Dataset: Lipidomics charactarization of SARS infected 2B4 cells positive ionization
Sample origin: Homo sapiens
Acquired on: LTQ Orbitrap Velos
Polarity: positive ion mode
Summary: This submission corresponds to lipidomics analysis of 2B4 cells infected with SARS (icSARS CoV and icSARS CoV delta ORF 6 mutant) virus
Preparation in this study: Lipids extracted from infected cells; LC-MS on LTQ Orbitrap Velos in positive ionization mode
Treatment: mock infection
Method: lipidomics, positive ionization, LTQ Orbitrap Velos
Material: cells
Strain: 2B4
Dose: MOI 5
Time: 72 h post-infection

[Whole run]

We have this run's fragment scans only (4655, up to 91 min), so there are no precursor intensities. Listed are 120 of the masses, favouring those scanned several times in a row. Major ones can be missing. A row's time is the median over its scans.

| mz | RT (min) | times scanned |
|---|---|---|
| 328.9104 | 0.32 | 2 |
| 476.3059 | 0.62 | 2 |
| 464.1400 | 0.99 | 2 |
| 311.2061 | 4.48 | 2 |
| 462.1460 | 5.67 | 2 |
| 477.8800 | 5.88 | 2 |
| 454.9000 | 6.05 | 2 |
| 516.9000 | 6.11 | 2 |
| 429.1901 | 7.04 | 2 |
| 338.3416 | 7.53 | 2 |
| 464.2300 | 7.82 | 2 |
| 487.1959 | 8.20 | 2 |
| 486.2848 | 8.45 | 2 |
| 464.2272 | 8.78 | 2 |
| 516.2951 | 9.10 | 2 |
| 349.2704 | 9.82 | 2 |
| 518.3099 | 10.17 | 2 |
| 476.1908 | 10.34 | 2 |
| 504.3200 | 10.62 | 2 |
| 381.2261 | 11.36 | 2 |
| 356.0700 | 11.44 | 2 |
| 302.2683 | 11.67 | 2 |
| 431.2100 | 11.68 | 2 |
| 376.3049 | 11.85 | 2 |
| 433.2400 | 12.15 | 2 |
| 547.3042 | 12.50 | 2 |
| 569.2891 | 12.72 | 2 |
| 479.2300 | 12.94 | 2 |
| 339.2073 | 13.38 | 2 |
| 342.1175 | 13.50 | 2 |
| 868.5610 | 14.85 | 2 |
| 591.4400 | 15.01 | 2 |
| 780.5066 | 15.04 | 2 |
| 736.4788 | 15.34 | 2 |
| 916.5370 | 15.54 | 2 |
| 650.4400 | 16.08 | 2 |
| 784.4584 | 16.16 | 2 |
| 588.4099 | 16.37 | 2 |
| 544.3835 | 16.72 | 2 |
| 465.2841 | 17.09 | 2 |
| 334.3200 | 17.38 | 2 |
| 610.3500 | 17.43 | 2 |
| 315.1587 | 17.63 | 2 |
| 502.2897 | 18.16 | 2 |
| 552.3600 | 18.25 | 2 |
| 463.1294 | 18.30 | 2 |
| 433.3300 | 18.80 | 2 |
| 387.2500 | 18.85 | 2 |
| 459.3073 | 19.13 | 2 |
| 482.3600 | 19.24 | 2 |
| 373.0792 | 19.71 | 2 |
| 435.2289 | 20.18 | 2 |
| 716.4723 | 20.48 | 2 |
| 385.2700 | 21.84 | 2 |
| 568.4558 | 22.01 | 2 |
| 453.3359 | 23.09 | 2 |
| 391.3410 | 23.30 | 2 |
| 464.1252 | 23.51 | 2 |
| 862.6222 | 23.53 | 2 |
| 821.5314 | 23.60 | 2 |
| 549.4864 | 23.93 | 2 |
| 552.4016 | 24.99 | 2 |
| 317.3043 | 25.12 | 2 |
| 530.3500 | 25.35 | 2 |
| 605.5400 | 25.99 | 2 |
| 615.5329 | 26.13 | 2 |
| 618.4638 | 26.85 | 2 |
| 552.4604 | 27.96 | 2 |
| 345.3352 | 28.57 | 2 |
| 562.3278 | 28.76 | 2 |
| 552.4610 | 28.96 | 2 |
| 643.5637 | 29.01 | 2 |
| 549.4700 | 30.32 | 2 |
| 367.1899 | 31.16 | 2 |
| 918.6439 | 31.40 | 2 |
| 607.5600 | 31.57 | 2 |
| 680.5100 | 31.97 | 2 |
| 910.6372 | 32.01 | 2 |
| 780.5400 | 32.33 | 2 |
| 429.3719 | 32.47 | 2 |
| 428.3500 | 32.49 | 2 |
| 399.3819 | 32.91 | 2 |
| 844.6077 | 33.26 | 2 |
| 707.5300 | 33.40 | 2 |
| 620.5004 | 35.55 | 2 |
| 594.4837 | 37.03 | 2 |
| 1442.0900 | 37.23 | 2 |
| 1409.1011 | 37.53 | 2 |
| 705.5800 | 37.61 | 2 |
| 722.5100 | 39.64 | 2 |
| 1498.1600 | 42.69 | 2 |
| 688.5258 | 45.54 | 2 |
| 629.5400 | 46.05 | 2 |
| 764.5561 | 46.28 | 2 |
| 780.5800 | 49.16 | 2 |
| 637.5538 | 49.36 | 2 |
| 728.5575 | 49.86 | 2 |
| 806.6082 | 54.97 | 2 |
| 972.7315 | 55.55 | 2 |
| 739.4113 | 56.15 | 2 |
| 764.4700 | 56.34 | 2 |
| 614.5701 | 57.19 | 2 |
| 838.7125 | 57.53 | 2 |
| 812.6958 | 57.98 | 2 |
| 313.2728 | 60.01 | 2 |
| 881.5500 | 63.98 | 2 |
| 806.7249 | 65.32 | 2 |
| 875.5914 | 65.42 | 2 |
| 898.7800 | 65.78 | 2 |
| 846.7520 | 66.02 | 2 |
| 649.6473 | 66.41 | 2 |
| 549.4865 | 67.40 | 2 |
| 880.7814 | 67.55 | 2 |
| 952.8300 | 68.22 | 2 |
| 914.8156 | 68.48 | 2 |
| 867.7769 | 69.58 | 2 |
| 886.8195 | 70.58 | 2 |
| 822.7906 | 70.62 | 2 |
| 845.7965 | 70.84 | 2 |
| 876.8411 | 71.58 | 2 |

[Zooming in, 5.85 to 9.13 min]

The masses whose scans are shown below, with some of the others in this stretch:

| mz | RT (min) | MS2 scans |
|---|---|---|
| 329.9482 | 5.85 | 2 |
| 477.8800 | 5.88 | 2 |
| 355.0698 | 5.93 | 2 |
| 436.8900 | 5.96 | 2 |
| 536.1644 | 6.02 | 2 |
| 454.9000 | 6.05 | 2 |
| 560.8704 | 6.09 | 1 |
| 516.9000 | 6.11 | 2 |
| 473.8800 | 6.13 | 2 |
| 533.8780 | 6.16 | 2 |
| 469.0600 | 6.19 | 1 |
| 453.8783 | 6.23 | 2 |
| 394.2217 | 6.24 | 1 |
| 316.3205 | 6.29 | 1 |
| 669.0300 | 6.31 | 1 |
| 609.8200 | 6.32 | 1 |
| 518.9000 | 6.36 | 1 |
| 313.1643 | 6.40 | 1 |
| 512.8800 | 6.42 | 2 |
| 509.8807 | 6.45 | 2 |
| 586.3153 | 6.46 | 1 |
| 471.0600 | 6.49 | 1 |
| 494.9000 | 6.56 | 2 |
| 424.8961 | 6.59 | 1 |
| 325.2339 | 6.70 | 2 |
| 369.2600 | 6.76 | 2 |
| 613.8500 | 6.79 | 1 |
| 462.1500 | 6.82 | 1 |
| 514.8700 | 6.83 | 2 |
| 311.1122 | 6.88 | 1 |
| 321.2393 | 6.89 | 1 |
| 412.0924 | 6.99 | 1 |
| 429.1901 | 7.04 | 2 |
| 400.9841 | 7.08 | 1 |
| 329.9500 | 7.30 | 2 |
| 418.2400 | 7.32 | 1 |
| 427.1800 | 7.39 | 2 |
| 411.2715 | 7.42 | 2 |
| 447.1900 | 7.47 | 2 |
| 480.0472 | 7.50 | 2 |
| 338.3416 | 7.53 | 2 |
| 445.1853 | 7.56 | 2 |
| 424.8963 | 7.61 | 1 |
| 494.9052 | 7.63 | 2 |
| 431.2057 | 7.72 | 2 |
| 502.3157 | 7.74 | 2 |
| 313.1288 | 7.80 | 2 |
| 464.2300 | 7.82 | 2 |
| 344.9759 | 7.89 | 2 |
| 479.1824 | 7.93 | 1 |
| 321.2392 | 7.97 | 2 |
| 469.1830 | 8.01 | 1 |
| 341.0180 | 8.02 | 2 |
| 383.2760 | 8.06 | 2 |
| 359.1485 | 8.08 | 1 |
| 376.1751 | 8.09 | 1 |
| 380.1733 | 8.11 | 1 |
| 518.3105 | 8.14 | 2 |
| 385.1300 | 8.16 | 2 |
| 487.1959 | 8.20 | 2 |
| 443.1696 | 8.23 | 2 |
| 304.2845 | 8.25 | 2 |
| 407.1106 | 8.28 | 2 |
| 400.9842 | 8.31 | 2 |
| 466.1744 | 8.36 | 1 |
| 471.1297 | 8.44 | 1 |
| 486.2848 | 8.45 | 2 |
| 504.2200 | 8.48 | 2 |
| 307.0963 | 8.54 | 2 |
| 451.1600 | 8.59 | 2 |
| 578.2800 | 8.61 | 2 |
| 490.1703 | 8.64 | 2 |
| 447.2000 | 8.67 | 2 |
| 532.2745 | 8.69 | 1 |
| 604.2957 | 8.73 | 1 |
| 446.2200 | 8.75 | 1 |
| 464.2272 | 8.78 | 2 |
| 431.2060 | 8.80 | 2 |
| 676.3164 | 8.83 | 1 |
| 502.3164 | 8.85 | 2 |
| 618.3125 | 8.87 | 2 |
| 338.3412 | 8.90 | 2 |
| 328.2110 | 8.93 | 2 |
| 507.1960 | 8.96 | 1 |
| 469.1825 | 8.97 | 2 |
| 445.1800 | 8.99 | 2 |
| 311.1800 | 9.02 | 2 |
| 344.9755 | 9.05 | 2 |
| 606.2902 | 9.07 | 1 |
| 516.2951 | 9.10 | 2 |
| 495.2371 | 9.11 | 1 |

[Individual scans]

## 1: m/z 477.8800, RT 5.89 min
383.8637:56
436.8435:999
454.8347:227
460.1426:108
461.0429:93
Reads as inorganic or metal-containing ion. A better scan would help confirm this.

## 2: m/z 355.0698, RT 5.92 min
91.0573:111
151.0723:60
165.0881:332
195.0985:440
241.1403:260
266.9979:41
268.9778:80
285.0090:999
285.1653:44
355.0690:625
Reads as siloxane background ion.

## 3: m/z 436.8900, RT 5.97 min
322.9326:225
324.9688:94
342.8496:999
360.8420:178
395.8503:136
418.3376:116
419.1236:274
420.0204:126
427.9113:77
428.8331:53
Reads as inorganic or metal-containing ion. A better scan would help confirm this.

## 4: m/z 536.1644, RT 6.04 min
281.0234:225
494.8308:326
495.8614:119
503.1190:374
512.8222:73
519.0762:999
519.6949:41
Reads as siloxane background ion. A better scan would help confirm this.

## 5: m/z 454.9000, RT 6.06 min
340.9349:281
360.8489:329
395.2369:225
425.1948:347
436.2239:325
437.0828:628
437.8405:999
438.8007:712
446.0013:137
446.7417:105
Reads as inorganic or metal-containing ion. A better scan would help confirm this.

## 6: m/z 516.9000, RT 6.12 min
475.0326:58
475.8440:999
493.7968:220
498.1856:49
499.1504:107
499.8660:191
Reads as inorganic or metal-containing ion. A better scan would help confirm this.

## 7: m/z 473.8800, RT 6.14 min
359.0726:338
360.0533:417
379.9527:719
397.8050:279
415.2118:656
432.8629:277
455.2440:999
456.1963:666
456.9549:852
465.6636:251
Reads as inorganic or metal-containing ion. A better scan would help confirm this.

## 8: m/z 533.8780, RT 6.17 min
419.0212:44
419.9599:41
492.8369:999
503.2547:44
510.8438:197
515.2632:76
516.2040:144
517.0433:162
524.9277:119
Reads as inorganic or metal-containing ion. A better scan would help confirm this.

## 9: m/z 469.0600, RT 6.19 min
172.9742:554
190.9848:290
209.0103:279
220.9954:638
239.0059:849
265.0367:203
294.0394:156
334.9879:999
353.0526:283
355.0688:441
Reads as metal adduct ion.

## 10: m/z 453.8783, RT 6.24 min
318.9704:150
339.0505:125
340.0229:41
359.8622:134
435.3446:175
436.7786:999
Reads as inorganic or metal-containing ion. A better scan would help confirm this.

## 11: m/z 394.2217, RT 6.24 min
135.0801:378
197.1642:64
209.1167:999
Likely Bisphenol A bis(2,3-dihydroxypropyl) ether, CC(C)(c1ccc(OCC(O)CO)cc1)c1ccc(OCC(O)CO)cc1 (C21H28O6, [M+NH4]+). Likely class: Benzene and substituted derivatives. A better scan would help confirm this.
Assigned peaks: 209.1167 C12H17O3+; 135.0801 C9H11O+
Candidates for C21H28O6 [M+NH4]+, with the chance of each: Bisphenol A bis(2,3-dihydroxypropyl) ether, CC(C)(c1ccc(OCC(O)CO)cc1)c1ccc(OCC(O)CO)cc1 87%; none of these 13%

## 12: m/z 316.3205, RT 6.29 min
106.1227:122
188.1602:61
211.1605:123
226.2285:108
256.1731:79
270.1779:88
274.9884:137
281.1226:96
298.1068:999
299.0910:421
Tentative composition C19H42NO2+. Much of the strong signal is not assigned to this ion.

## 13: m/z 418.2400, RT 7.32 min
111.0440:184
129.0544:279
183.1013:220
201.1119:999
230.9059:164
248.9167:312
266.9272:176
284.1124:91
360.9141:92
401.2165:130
Composition C20H36NO8+; not identified further.
Assigned peaks: 401.2165 C20H33O8+ loss of NH3; 201.1119 C10H17O4+; 183.1013 C10H15O3+; 129.0544 C6H9O3+; 111.0440 C6H7O2+

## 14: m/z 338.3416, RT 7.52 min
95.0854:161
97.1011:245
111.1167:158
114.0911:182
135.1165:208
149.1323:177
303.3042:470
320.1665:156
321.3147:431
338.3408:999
C22H44NO+; most likely C22H43NO as [M+H]+. No structure assigned. Likely class: Fatty Acyls.
Assigned peaks: 338.3408 precursor; 321.3147 C22H41O+ loss of NH3; 303.3042 C22H39+ loss of H2O + NH3; 149.1323 C11H17+; 135.1165 C10H15+; 114.0911 C6H12NO+; 111.1167 C8H15+; 97.1011 C7H13+; 95.0854 C7H11+

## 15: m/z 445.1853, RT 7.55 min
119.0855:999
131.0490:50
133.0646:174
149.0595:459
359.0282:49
C24H29O8+; most likely C24H28O8 as [M+H]+. No structure assigned.
Assigned peaks: 149.0595 C9H9O2+; 133.0646 C9H9O+; 131.0490 C9H7O+; 119.0855 C9H11+

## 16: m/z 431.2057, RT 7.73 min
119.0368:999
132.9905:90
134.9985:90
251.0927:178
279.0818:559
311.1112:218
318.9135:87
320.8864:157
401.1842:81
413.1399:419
Composition C24H31O7+; not identified further. A better scan would help confirm this. Much of the strong signal is not assigned to this ion.

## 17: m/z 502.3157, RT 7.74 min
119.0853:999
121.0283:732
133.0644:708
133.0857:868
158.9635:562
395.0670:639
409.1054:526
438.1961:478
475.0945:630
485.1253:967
Tentative composition C29H44NO6+.

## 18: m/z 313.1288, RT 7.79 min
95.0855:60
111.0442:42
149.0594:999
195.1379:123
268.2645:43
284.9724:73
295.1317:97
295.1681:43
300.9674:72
Low-mass fragments fit 95.0855 C7H11+. Candidate ion formulas, none certain: C15H21O7+, score 0.20; C16H17N4O3+, score 0.10. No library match.

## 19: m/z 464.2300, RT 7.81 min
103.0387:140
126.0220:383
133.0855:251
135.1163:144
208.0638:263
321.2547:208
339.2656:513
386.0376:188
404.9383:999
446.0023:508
Low-mass fragments fit 135.1163 C10H15+, 103.0387 C4H7O3+. Formula: undetermined. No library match.

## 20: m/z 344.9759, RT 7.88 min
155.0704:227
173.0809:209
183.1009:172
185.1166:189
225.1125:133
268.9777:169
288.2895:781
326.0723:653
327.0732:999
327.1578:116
Formula: undetermined. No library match.

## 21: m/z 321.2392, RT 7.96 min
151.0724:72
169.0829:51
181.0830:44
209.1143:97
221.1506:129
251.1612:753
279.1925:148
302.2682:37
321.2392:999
Losses from the precursor: C3H6 to 279.1925. Candidate ion formulas, none certain: C18H34NaO3+, score 0.14. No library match.

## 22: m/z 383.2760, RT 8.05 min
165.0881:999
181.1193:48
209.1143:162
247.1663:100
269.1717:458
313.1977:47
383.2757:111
Candidate ion formulas, none certain: C20H40NaO5+, score 0.13. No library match.

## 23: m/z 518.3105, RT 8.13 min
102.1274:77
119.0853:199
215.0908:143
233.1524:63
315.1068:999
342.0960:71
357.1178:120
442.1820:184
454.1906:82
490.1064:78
Low-mass fragments fit 119.0853 C9H11+, 102.1274 C6H16N+. Formula: undetermined. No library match.

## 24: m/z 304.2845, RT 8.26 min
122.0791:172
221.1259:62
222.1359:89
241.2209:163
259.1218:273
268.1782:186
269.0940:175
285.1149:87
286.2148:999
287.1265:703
Composition C17H38NO3+; not identified further. A better scan would help confirm this. Much of the strong signal is not assigned to this ion.

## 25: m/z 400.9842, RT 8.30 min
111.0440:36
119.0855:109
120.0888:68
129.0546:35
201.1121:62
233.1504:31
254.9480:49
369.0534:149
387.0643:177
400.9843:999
Low-mass fragments fit 129.0546 C6H9O3+, 119.0855 C9H11+. Formula: undetermined. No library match.

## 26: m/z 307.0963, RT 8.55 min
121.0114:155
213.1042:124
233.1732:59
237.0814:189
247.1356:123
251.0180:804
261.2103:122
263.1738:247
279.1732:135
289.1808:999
Composition C19H15O4+; not identified further. A better scan would help confirm this. Much of the strong signal is not assigned to this ion.

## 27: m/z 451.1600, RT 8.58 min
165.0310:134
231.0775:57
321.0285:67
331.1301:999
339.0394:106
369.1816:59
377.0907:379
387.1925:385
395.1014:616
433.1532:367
Candidate ion formulas, none certain: C21H28N2O7P+, score 0.20. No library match.

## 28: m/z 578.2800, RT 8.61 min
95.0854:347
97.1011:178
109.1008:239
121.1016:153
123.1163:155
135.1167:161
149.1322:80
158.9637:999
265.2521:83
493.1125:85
Low-mass fragments fit 149.1322 C11H17+, 135.1167 C10H15+, 123.1163 C9H15+, 121.1016 C9H13+, 109.1008 C8H13+, 97.1011 C7H13+, 95.0854 C7H11+. Formula: undetermined. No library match.

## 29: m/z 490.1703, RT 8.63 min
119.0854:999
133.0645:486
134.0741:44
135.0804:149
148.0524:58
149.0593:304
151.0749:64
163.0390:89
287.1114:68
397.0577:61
Candidate ion formulas, none certain: C24H28NO10+, score 0.80. Under C24H28NO10+: assigned product ions: 287.1114 C13H19O7+, 163.0390 C9H7O3+, 151.0749 C9H11O2+, 149.0593 C9H9O2+, 135.0804 C9H11O+, 133.0645 C9H9O+, 119.0854 C9H11+. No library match.

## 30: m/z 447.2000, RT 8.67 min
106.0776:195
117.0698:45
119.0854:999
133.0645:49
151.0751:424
C24H31O8+; most likely C24H30O8 as [M+H]+. No structure assigned.
Assigned peaks: 151.0751 C9H11O2+; 133.0645 C9H9O+; 119.0854 C9H11+; 117.0698 C9H9+; 106.0776 C8H10+•
Candidates for C24H30O8 [M+H]+, with the chance of each: COc1ccc(C2OC3COC(c4ccc(C)c(C)c4)OC3C(C(O)CO)O2)cc1OC 13%; COc1ccc(C2OCC3OC(c4ccc(C)c(C)c4)OC(C(O)CO)C3O2)cc1OC 9%; none of these 78%

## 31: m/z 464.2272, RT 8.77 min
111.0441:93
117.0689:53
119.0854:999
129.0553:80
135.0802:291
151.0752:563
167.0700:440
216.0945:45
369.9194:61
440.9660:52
Tentative composition C24H34NO8+.
Assigned peaks: 167.0700 C9H11O3+; 151.0752 C9H11O2+; 135.0802 C9H11O+; 129.0553 C6H9O3+; 119.0854 C9H11+; 117.0689 C9H9+; 111.0441 C6H7O2+

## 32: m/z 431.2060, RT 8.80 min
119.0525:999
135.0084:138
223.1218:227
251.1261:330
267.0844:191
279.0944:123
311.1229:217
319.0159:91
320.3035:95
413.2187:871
Composition C24H31O7+; not identified further. A better scan would help confirm this. Much of the strong signal is not assigned to this ion.

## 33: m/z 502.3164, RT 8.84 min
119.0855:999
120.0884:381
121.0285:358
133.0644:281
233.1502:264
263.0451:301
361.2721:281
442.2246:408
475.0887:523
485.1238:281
Low-mass fragments fit 119.0855 C9H11+. Formula: undetermined. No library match.

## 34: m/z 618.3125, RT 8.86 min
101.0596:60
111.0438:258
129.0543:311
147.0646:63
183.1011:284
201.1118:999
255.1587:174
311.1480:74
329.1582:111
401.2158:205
Candidate ion formulas, none certain: C29H48NO13+, score 0.33. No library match.

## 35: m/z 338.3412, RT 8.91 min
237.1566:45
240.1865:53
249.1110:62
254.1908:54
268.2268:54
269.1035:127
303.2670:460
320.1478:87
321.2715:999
Composition C22H44NO+; not identified further. A better scan would help confirm this. Much of the strong signal is not assigned to this ion.

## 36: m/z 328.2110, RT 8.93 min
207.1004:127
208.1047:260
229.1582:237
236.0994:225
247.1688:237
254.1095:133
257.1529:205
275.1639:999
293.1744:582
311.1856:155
C17H30NO5+; most likely C17H26O5 as [M+NH4]+. No structure assigned.
Assigned peaks: 311.1856 C17H27O5+ loss of NH3; 293.1744 C17H25O4+ loss of H2O + NH3; 275.1639 C17H23O3+ loss of 2 H2O + NH3; 257.1529 C17H21O2+; 247.1688 C16H23O2+; 229.1582 C16H21O+
Candidates for C17H26O5 [M+NH4]+, with the chance of each: Cytosporin C, CCCCCC1=C(C=O)C2OC(C)(C)C(O)CC23OC3C1O 7%; CCCCC12CCC3C(C)CCC4CC(=O)OC(O1)C43OO2 4%; none of these 89%

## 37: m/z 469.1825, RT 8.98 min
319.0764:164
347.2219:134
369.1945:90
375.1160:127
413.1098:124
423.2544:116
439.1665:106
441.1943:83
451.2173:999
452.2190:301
Tentative composition C24H30NaO8+. A better scan would help confirm this. Much of the strong signal is not assigned to this ion.

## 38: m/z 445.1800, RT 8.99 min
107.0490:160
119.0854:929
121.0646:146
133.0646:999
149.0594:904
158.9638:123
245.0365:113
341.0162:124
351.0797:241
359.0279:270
Low-mass fragments fit 119.0854 C9H11+. Candidate ion formulas, none certain: C19H29N2O10+, score 0.24. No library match.

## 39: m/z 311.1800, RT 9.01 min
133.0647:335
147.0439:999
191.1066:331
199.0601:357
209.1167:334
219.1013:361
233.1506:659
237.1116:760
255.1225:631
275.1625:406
Formula: undetermined. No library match.

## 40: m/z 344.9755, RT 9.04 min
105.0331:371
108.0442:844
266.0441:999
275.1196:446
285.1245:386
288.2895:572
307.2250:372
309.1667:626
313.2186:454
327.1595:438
Formula: undetermined. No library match.

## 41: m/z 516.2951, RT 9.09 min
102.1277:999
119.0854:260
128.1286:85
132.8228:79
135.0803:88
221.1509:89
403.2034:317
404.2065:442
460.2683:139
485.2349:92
Low-mass fragments fit 119.0854 C9H11+, 102.1277 C6H16N+. Formula: undetermined. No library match.

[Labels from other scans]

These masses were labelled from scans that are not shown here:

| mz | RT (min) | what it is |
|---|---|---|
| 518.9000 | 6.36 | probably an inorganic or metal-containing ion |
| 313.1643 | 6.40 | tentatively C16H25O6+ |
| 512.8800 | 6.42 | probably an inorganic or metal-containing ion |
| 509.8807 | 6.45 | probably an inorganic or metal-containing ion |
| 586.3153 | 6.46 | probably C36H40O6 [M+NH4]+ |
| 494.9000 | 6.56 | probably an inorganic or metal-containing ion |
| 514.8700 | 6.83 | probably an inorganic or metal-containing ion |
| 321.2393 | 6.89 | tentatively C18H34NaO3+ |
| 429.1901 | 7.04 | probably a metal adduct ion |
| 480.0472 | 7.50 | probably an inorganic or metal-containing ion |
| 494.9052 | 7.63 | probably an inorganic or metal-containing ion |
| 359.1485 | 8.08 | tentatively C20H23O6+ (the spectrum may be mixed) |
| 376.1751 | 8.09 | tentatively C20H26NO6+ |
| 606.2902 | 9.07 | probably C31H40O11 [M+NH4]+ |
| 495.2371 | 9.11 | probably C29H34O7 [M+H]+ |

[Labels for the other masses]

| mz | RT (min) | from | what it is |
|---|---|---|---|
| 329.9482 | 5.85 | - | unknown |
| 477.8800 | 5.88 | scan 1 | probably an inorganic or metal-containing ion |
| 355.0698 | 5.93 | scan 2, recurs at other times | probably a siloxane background ion (perhaps background, or a peak's tail) |
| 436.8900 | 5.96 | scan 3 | probably an inorganic or metal-containing ion |
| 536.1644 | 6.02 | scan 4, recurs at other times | probably a siloxane background ion (perhaps background, or a peak's tail) |
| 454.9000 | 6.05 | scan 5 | probably an inorganic or metal-containing ion |
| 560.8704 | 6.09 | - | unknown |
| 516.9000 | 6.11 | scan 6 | probably an inorganic or metal-containing ion |
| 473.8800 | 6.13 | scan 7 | probably an inorganic or metal-containing ion |
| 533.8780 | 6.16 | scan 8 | probably an inorganic or metal-containing ion |
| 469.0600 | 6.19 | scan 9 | probably a metal adduct ion |
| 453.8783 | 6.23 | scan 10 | probably an inorganic or metal-containing ion |
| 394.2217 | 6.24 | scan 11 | likely Bisphenol A bis(2,3-dihydroxypropyl) ether, C21H28O6 [M+NH4]+, usually a lab contaminant |
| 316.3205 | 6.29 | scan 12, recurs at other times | tentatively C19H42NO2+ (the spectrum may be mixed) (perhaps background, or a peak's tail) |
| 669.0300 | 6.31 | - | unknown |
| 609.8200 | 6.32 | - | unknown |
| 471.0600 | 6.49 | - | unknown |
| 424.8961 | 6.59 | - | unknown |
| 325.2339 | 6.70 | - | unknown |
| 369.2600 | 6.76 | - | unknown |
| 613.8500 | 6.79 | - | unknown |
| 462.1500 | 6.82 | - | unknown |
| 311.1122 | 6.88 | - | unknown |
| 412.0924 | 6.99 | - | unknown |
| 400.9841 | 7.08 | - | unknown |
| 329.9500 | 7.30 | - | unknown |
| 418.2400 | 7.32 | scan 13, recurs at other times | C20H36NO8+ (perhaps background, or a peak's tail) |
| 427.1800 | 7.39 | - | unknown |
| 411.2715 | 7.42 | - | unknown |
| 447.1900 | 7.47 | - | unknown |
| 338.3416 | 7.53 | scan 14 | probably C22H43NO [M+H]+ |
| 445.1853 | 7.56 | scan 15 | probably C24H28O8 [M+H]+ |
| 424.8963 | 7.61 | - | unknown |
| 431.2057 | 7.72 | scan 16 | probably C24H31O7+ (the spectrum may be mixed) |
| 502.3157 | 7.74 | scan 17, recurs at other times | tentatively C29H44NO6+ (perhaps background, or a peak's tail) |
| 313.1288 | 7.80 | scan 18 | unknown |
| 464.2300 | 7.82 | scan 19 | unknown |
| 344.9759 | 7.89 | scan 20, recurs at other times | unknown (perhaps background, or a peak's tail) |
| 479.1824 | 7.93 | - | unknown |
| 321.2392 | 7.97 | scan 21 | unknown |
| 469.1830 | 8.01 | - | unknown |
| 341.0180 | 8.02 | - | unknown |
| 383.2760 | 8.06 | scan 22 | unknown |
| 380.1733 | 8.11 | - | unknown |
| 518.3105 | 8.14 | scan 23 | unknown |
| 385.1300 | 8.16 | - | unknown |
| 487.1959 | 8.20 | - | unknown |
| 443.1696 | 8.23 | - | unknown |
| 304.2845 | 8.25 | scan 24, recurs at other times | probably C17H38NO3+ (the spectrum may be mixed) (perhaps background, or a peak's tail) |
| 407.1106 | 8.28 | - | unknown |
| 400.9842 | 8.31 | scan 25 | unknown |
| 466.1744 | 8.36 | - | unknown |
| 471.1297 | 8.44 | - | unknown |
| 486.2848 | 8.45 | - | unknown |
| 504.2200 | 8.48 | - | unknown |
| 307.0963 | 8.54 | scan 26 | probably C19H15O4+ (the spectrum may be mixed) |
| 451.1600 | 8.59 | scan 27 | unknown |
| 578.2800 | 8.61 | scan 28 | unknown |
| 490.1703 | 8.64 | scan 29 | unknown |
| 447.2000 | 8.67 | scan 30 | probably C24H30O8 [M+H]+ |
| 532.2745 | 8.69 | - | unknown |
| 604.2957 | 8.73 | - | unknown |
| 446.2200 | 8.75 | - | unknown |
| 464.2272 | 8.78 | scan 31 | tentatively C24H34NO8+ |
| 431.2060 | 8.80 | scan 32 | probably C24H31O7+ (the spectrum may be mixed) |
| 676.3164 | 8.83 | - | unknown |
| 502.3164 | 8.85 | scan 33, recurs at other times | unknown (perhaps background, or a peak's tail) |
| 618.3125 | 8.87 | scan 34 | unknown |
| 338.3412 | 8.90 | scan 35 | probably C22H44NO+ (the spectrum may be mixed) |
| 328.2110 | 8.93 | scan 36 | probably C17H26O5 [M+NH4]+ |
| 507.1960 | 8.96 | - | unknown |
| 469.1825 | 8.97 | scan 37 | tentatively C24H30NaO8+ (the spectrum may be mixed) |
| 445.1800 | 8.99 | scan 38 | unknown |
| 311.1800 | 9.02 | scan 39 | unknown |
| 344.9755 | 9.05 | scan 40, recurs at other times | unknown (perhaps background, or a peak's tail) |
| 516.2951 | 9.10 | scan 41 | unknown |